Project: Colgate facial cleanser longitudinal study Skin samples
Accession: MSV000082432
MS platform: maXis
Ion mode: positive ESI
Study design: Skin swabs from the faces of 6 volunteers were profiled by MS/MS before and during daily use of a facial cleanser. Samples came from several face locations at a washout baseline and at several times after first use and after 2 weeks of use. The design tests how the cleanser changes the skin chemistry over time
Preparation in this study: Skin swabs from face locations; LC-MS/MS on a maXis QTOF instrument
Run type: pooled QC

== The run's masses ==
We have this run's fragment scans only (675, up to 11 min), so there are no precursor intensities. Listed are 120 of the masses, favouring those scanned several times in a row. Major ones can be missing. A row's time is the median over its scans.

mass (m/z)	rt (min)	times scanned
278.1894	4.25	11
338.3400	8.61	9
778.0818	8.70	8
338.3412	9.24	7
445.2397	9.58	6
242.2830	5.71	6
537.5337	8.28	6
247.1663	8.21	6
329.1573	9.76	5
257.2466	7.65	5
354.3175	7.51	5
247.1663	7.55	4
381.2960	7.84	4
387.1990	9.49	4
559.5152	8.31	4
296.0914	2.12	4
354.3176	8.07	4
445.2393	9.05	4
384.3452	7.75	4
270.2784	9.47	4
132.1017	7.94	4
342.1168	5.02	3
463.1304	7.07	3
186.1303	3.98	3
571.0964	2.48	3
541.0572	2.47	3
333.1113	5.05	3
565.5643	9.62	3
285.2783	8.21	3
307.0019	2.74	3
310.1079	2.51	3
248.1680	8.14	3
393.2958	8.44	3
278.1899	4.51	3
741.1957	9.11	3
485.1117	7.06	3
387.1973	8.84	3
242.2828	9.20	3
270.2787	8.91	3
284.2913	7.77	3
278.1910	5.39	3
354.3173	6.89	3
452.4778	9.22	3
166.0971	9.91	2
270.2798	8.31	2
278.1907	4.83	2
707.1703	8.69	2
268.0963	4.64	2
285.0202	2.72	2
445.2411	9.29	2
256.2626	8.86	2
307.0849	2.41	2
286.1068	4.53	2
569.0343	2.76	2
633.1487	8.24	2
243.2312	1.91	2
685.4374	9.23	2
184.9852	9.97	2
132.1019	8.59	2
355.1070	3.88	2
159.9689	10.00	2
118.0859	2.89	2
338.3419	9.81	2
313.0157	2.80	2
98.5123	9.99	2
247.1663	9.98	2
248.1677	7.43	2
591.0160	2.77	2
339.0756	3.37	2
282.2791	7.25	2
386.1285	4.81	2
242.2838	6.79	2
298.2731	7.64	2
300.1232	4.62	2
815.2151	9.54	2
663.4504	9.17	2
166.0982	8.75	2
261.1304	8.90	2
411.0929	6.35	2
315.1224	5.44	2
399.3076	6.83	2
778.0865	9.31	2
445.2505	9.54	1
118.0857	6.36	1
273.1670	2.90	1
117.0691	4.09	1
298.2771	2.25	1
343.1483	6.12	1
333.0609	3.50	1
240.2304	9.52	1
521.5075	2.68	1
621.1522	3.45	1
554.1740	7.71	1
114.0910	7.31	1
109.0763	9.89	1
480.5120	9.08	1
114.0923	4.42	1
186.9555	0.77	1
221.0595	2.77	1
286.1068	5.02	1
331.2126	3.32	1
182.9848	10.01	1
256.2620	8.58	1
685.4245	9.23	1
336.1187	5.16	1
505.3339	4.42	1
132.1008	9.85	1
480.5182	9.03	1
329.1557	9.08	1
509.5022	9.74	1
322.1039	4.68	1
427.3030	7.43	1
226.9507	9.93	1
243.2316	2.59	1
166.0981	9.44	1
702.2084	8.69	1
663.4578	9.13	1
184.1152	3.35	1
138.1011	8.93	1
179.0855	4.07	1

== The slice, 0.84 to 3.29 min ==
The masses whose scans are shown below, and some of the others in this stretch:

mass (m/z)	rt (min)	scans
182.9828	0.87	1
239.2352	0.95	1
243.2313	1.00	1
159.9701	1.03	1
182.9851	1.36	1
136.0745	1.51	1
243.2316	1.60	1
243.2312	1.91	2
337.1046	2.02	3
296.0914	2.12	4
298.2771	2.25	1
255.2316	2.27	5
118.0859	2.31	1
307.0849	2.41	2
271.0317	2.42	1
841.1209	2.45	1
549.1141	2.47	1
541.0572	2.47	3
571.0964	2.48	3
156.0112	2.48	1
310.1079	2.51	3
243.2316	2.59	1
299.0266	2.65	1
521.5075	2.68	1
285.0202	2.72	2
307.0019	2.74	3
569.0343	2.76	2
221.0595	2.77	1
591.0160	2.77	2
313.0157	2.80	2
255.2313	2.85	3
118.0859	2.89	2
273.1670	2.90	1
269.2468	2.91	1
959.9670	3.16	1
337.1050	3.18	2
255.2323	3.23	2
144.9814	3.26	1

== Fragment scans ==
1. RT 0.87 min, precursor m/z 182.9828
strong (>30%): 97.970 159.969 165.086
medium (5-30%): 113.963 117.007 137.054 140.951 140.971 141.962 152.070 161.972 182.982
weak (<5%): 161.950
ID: Likely inorganic or metal-containing ion. This scan alone may not settle the call.

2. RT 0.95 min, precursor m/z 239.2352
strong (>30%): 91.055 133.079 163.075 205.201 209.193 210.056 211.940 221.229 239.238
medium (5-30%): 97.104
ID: Tentative composition C16H31O+. This scan alone may not settle the call.

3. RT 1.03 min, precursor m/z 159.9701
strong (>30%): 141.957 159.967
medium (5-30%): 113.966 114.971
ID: Likely inorganic or metal-containing ion. This scan alone may not settle the call.

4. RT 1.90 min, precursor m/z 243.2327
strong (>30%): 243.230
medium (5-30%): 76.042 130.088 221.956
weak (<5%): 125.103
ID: Tentative composition C15H31O2+. This scan alone may not settle the call.

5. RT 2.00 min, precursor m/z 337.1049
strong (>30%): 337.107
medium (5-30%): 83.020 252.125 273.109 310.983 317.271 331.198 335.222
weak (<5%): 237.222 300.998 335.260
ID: Tentative composition C18H18NaO5+. Another ion of the same compound would help confirm this.

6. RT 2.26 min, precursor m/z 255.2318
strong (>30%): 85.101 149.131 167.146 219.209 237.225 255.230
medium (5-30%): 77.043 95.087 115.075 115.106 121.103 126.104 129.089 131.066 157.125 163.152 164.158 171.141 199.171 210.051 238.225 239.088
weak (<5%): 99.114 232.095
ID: Ion C16H31O2+, likely [M+H]+ of C16H30O2; structure open.

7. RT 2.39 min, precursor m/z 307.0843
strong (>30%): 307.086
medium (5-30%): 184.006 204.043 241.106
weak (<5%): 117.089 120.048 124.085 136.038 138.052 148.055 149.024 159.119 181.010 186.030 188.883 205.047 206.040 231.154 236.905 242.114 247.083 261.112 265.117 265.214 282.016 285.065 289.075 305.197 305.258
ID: Ion C13H15N4O3S+, likely [M+H]+ of C13H14N4O3S; structure open. Likely class: Benzene and substituted derivatives.
Structure candidates for C13H14N4O3S [M+H]+, most likely first: 11% C=Nc1ccc(S(=O)(=O)Nc2nc(C)cc(C)n2)cc1O (in silico); 10% Cc1cc(C)nc(NS(=O)(=O)c2ccc(NC=O)cc2)n1; 9% formylsulfamethin, Cc1cc(NS(=O)(=O)c2ccc(NC=O)cc2)nc(C)n1; 4% C=Nc1ccc(S(=O)(=O)Nc2nc(C)cc(C)n2)c(O)c1 (in silico); 66% none of these
Assigned peaks: 120.048 C4H10NOS+; 136.038 C7H6NO2+; 149.024 C8H5O3+; 184.006 C7H6NO3S+; 204.043 C6H10N3O3S+; 241.106 C13H13N4O+ (loss of H2O2S); 247.083 C11H11N4O3+ (loss of C2H4S); 289.075 C13H13N4O2S+ (loss of H2O); 307.086 C13H15N4O3S+ precursor

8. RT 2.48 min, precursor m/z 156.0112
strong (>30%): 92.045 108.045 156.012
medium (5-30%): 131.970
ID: Likely Sulfanilic acid, Nc1ccc(S(=O)(=O)O)cc1 (C6H7NO3S, [M+H-H2O]+). This scan alone may not settle the call.
Structure candidates for C6H7NO3S [M+H-H2O]+, most likely first: 78% Sulfanilic acid, Nc1ccc(S(=O)(=O)O)cc1; 22% none of these
Assigned peaks: 108.045 C6H6NO+ (loss of OS); 156.012 C6H6NO2S+ precursor

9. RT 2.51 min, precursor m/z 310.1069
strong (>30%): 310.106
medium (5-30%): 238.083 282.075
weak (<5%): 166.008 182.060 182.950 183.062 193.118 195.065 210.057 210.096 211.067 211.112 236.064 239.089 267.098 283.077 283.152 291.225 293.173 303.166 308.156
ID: Tentative composition C18H16NO4+. This scan alone may not settle the call.

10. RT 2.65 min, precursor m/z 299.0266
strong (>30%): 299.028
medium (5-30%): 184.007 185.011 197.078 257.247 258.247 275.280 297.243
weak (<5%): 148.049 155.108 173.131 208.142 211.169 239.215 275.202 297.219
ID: Tentative composition C10H11N4O3S2+. This scan alone may not settle the call.

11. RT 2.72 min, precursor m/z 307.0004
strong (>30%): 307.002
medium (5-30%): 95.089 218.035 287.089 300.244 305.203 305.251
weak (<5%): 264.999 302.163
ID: Tentative composition C10H9ClN4NaO2S+. Another ion of the same compound would help confirm this.

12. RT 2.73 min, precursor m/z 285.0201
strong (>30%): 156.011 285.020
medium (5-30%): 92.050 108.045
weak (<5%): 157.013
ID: Best structure, with high confidence: Sulfachloropyridazine, Nc1ccc(S(=O)(=O)Nc2ccc(Cl)nn2)cc1 (C10H9ClN4O2S, [M+H]+). Likely class: Benzene and substituted derivatives.
Structure candidates for C10H9ClN4O2S [M+H]+, most likely first: 91% Sulfachloropyridazine, Nc1ccc(S(=O)(=O)Nc2ccc(Cl)nn2)cc1; 4% Sulfaclozine, Nc1ccc(S(=O)(=O)Nc2cncc(Cl)n2)cc1; 5% none of these
Assigned peaks: 92.050 C6H6N+ from *c1ccc(N)cc1; 108.045 C6H6NO+; 156.011 C6H6NO2S+ from *S(=O)(=O)c1ccc(N)cc1; 285.020 C10H10ClN4O2S+ precursor

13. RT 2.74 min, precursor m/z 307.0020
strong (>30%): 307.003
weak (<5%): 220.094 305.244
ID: Elutes with scan 12, and the two masses fit one molecule, C10H9ClN4O2S, as [M+H]+ there and [M+Na]+ here. So this ion is probably C10H9ClN4NaO2S+.

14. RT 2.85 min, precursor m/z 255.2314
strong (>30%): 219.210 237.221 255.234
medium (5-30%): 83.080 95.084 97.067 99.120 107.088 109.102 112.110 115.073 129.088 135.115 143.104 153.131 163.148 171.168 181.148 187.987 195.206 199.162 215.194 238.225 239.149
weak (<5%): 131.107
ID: Ion C16H31O2+, likely [M+H]+ of C16H30O2; structure open.

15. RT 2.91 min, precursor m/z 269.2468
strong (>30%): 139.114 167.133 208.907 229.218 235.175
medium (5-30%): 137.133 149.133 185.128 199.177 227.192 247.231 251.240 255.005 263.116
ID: Tentative composition C17H33O2+. Some main peaks are unassigned, so the spectrum may be mixed.

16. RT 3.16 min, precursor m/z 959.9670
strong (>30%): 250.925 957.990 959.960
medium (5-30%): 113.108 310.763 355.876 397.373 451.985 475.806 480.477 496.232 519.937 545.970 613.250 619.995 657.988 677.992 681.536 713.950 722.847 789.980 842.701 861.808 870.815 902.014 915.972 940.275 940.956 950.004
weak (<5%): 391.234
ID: Mass differences fit CO2 to 915.972. Fragments with one fitting formula: 113.108 C6H13N2+. No formula scored well. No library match.

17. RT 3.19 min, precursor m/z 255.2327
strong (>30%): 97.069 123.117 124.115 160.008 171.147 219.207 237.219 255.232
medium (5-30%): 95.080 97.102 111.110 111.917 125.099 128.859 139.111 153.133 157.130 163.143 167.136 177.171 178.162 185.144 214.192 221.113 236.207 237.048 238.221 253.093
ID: Ion C16H31O2+, likely [M+H]+ of C16H30O2; structure open. Some main peaks are unassigned, so the spectrum may be mixed.

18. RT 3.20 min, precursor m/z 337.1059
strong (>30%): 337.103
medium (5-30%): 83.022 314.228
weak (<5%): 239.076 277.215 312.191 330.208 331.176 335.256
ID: Tentative composition C18H18NaO5+. Another ion of the same compound would help confirm this.

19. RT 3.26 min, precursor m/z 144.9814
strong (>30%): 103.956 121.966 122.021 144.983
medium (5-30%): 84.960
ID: Likely inorganic or metal-containing ion.

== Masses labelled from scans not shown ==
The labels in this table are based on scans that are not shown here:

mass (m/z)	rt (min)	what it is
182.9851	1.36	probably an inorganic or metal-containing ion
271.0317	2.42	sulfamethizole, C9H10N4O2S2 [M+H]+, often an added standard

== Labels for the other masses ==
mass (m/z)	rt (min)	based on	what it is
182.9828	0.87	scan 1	probably an inorganic or metal-containing ion
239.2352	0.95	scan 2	tentatively C16H31O+
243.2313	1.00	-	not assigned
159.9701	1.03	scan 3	probably an inorganic or metal-containing ion
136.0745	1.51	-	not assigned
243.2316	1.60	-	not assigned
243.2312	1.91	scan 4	tentatively C15H31O2+
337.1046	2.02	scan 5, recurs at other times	tentatively C18H18NaO5+ (perhaps background, or a peak's tail)
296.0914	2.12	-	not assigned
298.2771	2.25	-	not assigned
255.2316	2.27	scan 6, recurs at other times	probably C16H30O2 [M+H]+ (perhaps background, or a peak's tail)
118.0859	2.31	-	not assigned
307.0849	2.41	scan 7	probably C13H14N4O3S [M+H]+
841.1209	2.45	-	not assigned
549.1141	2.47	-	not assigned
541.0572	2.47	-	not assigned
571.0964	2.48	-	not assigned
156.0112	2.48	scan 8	likely Sulfanilic acid, C6H7NO3S [M+H-H2O]+, usually a lab contaminant
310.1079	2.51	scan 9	tentatively C18H16NO4+
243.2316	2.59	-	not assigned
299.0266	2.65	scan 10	tentatively C10H11N4O3S2+
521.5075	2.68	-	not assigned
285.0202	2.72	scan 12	Sulfachloropyridazine, C10H9ClN4O2S [M+H]+, often an added standard
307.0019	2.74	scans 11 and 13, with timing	probably [M+Na]+ of the molecule that gives 285.0202 (Sulfachloropyridazine), often an added standard
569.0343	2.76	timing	probably [2M+H]+ of the molecule that gives 285.0202 (Sulfachloropyridazine), often an added standard
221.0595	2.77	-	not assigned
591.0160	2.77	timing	probably [2M+Na]+ of the molecule that gives 285.0202 (Sulfachloropyridazine), often an added standard
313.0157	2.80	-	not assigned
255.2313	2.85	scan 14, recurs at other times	probably C16H30O2 [M+H]+ (perhaps background, or a peak's tail)
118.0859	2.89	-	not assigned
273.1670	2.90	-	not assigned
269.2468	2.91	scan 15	tentatively C17H33O2+ (the spectrum may be mixed)
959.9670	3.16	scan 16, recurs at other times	not assigned (perhaps background, or a peak's tail)
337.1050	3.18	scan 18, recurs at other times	tentatively C18H18NaO5+ (perhaps background, or a peak's tail)
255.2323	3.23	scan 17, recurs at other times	probably C16H30O2 [M+H]+ (the spectrum may be mixed) (perhaps background, or a peak's tail)
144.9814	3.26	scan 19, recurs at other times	probably an inorganic or metal-containing ion (perhaps background, or a peak's tail)

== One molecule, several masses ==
- At 2.72 min, 4 masses probably come from one molecule, Sulfachloropyridazine (C10H9ClN4O2S), often an added standard: 285.0202 [M+H]+, 307.0019 [M+Na]+, 569.0343 [2M+H]+ and 591.0160 [2M+Na]+.